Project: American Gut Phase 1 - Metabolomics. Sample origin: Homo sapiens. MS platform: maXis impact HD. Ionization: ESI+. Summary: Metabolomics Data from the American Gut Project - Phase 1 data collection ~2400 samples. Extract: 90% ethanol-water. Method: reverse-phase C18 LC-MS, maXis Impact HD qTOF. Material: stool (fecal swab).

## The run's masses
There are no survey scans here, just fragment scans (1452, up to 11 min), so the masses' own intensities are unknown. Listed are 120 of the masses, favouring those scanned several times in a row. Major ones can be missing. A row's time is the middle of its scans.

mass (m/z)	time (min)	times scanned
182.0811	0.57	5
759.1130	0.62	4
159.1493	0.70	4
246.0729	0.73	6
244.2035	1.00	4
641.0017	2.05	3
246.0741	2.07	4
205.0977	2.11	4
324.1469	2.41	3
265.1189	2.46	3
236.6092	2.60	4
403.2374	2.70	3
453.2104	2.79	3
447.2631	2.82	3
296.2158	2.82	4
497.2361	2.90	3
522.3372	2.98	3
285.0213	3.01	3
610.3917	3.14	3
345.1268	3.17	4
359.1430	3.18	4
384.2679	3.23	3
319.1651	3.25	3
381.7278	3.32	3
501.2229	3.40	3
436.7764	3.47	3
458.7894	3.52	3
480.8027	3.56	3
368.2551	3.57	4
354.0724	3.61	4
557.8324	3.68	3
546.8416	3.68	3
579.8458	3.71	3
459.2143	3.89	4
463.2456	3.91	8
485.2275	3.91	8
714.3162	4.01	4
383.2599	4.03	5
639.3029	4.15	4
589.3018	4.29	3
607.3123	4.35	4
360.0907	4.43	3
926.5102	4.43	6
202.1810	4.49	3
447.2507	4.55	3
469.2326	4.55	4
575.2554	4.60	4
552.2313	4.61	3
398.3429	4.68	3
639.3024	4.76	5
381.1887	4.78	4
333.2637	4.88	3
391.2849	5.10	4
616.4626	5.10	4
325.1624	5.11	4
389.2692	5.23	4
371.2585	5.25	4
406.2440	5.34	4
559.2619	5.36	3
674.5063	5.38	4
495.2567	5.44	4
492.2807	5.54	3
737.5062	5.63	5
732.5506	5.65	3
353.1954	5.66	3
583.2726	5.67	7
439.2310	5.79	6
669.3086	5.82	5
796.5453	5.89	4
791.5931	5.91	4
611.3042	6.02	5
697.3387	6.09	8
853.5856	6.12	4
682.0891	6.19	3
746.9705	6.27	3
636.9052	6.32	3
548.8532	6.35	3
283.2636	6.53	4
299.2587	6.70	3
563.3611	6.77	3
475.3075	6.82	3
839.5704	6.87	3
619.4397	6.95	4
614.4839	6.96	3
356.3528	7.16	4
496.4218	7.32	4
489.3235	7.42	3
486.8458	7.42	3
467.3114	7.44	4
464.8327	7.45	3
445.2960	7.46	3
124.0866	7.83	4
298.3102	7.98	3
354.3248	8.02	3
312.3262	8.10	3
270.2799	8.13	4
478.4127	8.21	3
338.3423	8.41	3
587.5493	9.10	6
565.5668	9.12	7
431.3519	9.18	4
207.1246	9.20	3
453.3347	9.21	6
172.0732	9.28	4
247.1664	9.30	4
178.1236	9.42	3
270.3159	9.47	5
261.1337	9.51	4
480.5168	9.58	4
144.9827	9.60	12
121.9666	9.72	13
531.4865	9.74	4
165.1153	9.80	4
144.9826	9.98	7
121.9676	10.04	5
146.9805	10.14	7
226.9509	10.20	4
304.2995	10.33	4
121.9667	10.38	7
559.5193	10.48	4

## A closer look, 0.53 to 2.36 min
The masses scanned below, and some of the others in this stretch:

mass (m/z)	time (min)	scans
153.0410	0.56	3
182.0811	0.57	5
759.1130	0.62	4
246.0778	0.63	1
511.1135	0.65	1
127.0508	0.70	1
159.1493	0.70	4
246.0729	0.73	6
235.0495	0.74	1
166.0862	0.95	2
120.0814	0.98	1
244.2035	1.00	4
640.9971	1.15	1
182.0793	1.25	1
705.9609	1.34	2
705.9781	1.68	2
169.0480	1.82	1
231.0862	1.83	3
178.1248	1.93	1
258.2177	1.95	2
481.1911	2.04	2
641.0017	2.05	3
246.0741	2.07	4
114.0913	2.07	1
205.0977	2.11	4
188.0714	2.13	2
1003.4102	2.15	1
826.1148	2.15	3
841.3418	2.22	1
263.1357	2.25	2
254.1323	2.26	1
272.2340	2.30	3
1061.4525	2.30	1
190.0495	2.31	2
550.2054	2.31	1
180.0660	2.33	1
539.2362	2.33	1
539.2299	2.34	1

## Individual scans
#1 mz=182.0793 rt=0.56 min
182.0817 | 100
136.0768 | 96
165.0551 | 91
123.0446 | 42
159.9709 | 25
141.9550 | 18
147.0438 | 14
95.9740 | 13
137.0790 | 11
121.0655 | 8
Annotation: No confident formula. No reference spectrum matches.

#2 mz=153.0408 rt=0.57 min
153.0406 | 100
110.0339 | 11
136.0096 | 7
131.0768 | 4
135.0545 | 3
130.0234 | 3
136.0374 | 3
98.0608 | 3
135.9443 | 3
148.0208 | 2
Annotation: [M+H]+ of C5H4N4O2; best candidate, uncertain: Oxypurinol, O=c1nc2[nH][nH]cc-2c(=O)[nH]1.

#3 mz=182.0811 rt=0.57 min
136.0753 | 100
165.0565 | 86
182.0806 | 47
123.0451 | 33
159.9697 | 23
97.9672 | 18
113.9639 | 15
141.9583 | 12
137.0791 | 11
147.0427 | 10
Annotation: The ion is C9H12NO3+. A better scan would help confirm this.

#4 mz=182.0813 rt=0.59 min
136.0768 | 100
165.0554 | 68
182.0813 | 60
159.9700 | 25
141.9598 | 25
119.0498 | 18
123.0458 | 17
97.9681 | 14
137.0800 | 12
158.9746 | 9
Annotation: The ion is C9H12NO3+. A better scan would help confirm this.

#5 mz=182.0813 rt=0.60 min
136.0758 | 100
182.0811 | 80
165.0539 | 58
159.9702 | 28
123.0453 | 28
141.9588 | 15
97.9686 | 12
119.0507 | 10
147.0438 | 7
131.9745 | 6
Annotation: Likely Tyrosine, NC(Cc1ccc(O)cc1)C(=O)O (C9H11NO3, [M+H]+). (p = 0.77). Likely class: Carboxylic acids and derivatives. A better scan would help confirm this.
Ranked candidates for C9H11NO3 [M+H]+:
0.77 Tyrosine, NC(Cc1ccc(O)cc1)C(=O)O
0.23 something else
Assigned peaks:
136.0758 = C8H10NO+ tyrosine immonium
147.0438 = C9H7O2+ (loss of H2O + NH3)
165.0539 = C9H9O3+ (loss of NH3)
182.0811 = C9H12NO3+ (precursor)

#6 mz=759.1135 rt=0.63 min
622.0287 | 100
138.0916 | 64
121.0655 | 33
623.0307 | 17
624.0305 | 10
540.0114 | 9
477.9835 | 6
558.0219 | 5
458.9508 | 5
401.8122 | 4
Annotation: Low-mass fragments fit 138.0916 C8H12NO+, 121.0655 C8H9O+. No confident formula. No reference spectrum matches.

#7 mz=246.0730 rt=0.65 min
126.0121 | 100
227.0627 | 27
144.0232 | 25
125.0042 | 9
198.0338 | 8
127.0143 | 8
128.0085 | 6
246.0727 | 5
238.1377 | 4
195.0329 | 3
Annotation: Probably not a sample metabolite as such: iron adduct ion, FeC10H22OS+. (p = 0.53)

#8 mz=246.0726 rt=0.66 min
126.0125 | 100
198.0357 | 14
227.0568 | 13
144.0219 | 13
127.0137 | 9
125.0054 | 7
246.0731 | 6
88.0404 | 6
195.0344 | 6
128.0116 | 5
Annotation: Probably not a sample metabolite as such: iron adduct ion, FeC10H22OS+. (p = 0.53)

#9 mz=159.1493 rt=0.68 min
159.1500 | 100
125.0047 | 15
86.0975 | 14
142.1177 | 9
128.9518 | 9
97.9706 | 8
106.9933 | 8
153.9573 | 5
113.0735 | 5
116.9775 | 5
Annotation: The ion is C8H19N2O+. A better scan would help confirm this.

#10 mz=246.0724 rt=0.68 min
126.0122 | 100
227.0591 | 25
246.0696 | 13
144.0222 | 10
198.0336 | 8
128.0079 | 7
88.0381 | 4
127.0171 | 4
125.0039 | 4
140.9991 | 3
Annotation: Probably not a sample metabolite as such: iron adduct ion, FeC10H22OS+. (p = 0.53)

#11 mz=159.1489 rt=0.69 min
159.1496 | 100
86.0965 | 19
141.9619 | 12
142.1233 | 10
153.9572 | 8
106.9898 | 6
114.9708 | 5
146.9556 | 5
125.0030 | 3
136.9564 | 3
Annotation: Ion C8H19N2O+, likely [M+H]+ of C8H18N2O; structure open.

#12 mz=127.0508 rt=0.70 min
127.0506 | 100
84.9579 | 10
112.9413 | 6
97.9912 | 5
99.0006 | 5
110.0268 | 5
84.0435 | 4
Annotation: The ion is C5H7N2O2+. A better scan would help confirm this.

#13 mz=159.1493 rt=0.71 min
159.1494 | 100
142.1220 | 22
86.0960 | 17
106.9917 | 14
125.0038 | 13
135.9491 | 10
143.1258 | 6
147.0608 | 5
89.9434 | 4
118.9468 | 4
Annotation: Ion C8H19N2O+, likely [M+H]+ of C8H18N2O; structure open.

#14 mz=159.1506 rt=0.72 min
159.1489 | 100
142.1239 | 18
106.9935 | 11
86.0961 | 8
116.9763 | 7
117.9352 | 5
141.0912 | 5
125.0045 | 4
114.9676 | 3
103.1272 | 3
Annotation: Mass differences fit NH3 to 142.1239. Low-mass fragments fit 86.0961 C5H12N+. Possible markers: 86.0961 (leucine or isoleucine immonium). No confident formula. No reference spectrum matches.

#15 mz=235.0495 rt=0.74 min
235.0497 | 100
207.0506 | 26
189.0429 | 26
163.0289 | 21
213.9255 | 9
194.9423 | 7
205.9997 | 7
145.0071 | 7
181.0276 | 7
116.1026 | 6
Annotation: Likely metal adduct ion. A better scan would help confirm this. (p = 0.88)

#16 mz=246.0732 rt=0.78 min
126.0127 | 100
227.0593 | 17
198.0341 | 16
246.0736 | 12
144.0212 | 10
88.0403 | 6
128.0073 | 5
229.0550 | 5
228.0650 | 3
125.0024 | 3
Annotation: Probably not a sample metabolite as such: iron adduct ion, FeC10H22OS+. (p = 0.53)

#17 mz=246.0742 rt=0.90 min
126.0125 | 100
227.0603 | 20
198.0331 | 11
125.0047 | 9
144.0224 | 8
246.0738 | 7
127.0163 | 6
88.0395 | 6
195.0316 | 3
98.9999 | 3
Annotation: Probably not a sample metabolite as such: iron adduct ion, FeC10H22OS+. (p = 0.53)

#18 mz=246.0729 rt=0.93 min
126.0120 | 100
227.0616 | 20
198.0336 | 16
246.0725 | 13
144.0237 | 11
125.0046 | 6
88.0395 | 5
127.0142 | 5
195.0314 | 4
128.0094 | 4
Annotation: Probably not a sample metabolite as such: iron adduct ion, FeC10H22OS+. (p = 0.53)

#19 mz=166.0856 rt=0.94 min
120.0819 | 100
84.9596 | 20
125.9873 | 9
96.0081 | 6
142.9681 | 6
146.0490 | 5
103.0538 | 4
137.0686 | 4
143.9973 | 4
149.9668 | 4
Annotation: The ion is C9H12NO2+. A better scan would help confirm this.

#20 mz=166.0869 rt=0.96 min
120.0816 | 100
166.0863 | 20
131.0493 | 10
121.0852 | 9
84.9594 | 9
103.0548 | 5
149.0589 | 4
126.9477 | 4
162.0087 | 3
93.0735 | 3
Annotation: The ion is C9H12NO2+. A better scan would help confirm this.

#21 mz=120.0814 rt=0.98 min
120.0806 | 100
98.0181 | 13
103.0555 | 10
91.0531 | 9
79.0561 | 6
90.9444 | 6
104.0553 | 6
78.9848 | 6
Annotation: The ion is C8H10N+. A better scan would help confirm this.

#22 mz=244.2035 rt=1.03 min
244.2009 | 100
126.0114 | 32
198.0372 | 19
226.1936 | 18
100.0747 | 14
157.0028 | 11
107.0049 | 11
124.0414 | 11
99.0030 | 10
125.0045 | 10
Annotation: Mass differences fit H2O to 226.1936. No confident formula. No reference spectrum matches.

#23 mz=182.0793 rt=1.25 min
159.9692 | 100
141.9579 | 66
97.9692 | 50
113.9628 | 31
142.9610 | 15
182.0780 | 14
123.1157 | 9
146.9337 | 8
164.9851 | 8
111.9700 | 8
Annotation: Likely inorganic or metal-containing ion. (p = 0.80)

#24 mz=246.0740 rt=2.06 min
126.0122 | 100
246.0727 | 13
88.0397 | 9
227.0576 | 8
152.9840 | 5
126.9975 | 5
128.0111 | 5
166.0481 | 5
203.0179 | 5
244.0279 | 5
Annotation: Ion formula probably C11H13NNaO4+. Another ion of the same compound would help confirm this. Some main peaks are unassigned, so the spectrum may be mixed.

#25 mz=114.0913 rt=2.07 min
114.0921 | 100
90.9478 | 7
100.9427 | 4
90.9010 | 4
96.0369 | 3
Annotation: The ion is C6H12NO+.

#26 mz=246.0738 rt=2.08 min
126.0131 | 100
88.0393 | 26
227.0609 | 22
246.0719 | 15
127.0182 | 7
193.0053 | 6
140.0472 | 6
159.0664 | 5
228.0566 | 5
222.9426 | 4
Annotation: Ion formula probably C11H13NNaO4+. Another ion of the same compound would help confirm this.

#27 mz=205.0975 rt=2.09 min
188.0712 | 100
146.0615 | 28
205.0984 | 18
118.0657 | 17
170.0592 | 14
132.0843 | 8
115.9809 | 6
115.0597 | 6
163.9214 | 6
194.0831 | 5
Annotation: Likely Tryptophan, NC(Cc1c[nH]c2ccccc12)C(=O)O (C11H12N2O2, [M+H]+). A better scan would help confirm this. (p = 0.84).
Ranked candidates for C11H12N2O2 [M+H]+:
0.84 Tryptophan, NC(Cc1c[nH]c2ccccc12)C(=O)O
0.16 something else
Assigned peaks:
118.0657 = C8H8N+ from *c1c[nH]c2ccccc12
170.0592 = C11H8NO+ (loss of H2O + NH3)
188.0712 = C11H10NO2+ (loss of NH3)
205.0984 = C11H13N2O2+ (precursor)

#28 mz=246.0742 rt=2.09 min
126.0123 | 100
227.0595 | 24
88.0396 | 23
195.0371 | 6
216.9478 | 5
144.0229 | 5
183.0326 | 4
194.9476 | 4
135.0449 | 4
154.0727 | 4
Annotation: Probably not a sample metabolite as such: iron adduct ion, FeC10H22OS+. (p = 0.53)

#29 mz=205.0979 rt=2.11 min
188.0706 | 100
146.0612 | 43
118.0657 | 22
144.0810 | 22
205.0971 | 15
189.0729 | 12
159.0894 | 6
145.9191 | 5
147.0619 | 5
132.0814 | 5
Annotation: Likely Tryptophan, NC(Cc1c[nH]c2ccccc12)C(=O)O (C11H12N2O2, [M+H]+). (p = 0.86). Likely class: Indoles and derivatives. A better scan would help confirm this.
Ranked candidates for C11H12N2O2 [M+H]+:
0.86 Tryptophan, NC(Cc1c[nH]c2ccccc12)C(=O)O
0.14 something else
Assigned peaks:
118.0657 = C8H8N+ from *c1c[nH]c2ccccc12
132.0814 = C9H10N+ from *Cc1c[nH]c2ccccc12
144.0810 = C10H10N+ (loss of CH3NO2)
188.0706 = C11H10NO2+ (loss of NH3)
205.0971 = C11H13N2O2+ (precursor)

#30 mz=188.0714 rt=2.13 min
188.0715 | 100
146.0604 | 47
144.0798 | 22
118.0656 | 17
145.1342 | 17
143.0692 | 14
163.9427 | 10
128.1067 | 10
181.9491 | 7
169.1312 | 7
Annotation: Elutes with scan 27, and together they fit one molecule, C11H12N2O2, as [M+H]+ there and [M+H-NH3]+ here. That would make the ion C11H10NO2+.

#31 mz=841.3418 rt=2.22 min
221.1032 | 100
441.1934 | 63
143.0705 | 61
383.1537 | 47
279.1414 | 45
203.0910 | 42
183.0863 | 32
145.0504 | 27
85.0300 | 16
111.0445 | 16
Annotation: Low-mass fragments fit 143.0705 C7H11O3+, 111.0445 C6H7O2+. No confident formula. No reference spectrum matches.

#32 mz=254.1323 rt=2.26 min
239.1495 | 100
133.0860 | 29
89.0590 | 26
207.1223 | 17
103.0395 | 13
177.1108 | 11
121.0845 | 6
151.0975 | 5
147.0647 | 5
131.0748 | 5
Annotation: Low-mass fragments fit 89.0590 C4H9O2+. Possible markers: 89.0590 (polyethylene glycol unit). No confident formula. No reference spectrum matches.

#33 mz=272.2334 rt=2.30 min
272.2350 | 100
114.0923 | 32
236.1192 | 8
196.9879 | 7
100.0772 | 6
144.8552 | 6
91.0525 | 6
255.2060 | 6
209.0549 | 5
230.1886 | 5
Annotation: Mass differences fit NH3 to 255.2060. No confident formula. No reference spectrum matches.

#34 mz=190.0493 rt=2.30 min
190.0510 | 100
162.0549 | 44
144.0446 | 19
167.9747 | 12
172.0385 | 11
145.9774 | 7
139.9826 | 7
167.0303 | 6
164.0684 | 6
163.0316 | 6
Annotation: Ion C10H8NO3+, likely [M+H]+ of C10H7NO3; structure open. A better scan would help confirm this. (p = 0.92).
Ranked candidates for C10H7NO3 [M+H]+:
0.28 Kynurenic acid, O=C(O)c1cc(=O)c2ccccc2[nH]1
0.08 8-hydroxy-2-quinolinecarboxylic acid, O=C(O)c1ccc2cccc(O)c2n1
0.64 something else
Assigned peaks:
144.0446 = C9H6NO+ (loss of CH2O2)
162.0549 = C9H8NO2+ (loss of CO)
172.0385 = C10H6NO2+ (loss of H2O)
190.0510 = C10H8NO3+ (precursor)

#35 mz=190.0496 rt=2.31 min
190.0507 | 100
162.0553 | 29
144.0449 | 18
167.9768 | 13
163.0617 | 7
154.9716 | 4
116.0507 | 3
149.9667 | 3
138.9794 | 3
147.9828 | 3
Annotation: Likely Kynurenic acid, O=C(O)c1cc(=O)c2ccccc2[nH]1 (C10H7NO3, [M+H]+). (p = 0.74). Likely class: Quinolines and derivatives. A better scan would help confirm this.
Ranked candidates for C10H7NO3 [M+H]+:
0.74 Kynurenic acid, O=C(O)c1cc(=O)c2ccccc2[nH]1
0.05 8-hydroxy-2-quinolinecarboxylic acid, O=C(O)c1ccc2cccc(O)c2n1
0.21 something else
Assigned peaks:
144.0449 = C9H6NO+ (loss of CH2O2)
162.0553 = C9H8NO2+ (loss of CO)
190.0507 = C10H8NO3+ (precursor)

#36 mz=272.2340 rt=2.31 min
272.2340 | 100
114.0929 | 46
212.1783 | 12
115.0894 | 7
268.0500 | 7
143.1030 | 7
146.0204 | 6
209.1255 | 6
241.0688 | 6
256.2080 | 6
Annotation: No confident formula. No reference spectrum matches.

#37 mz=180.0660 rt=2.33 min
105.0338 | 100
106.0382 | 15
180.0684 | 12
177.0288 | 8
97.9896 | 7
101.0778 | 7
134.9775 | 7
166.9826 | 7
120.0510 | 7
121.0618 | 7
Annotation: Ion formula probably C9H10NO3+. (p = 0.76).
Assigned peaks:
105.0338 = C7H5O+ (loss of C2H5NO2)

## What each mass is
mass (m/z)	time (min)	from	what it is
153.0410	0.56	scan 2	tentatively Oxypurinol, C5H4N4O2 [M+H]+
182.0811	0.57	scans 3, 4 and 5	likely Tyrosine, C9H11NO3 [M+H]+
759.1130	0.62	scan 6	not assigned
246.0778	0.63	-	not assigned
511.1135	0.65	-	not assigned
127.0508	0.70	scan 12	probably C5H7N2O2+
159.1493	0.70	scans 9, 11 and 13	probably C8H18N2O [M+H]+
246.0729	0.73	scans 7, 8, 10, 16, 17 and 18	probably an iron adduct ion
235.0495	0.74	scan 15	probably a metal adduct ion
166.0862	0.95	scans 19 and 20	probably C9H12NO2+
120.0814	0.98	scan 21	probably C8H10N+
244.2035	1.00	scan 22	not assigned
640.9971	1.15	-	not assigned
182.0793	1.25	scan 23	probably an inorganic or metal-containing ion
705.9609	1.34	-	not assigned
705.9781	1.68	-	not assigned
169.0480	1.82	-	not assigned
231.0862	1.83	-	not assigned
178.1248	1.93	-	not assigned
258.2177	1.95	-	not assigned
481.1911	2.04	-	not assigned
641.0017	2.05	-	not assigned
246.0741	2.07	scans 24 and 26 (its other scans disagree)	tentatively C11H13NNaO4+ (the spectrum may be mixed)
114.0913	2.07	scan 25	probably C6H12NO+
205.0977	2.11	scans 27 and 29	likely Tryptophan, C11H12N2O2 [M+H]+
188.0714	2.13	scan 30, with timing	probably [M+H-NH3]+ of the molecule that gives 205.0977 (likely Tryptophan)
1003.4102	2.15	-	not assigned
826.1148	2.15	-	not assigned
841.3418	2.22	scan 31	not assigned
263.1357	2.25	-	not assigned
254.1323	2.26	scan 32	not assigned
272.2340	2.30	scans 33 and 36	not assigned
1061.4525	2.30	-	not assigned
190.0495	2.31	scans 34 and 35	likely Kynurenic acid, C10H7NO3 [M+H]+
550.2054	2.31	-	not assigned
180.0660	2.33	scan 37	tentatively C9H10NO3+
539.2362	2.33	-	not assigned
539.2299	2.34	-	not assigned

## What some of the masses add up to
- At 2.11 min, 2 masses probably come from one molecule, likely Tryptophan (C11H12N2O2): 205.0977 [M+H]+ and 188.0714 [M+H-NH3]+.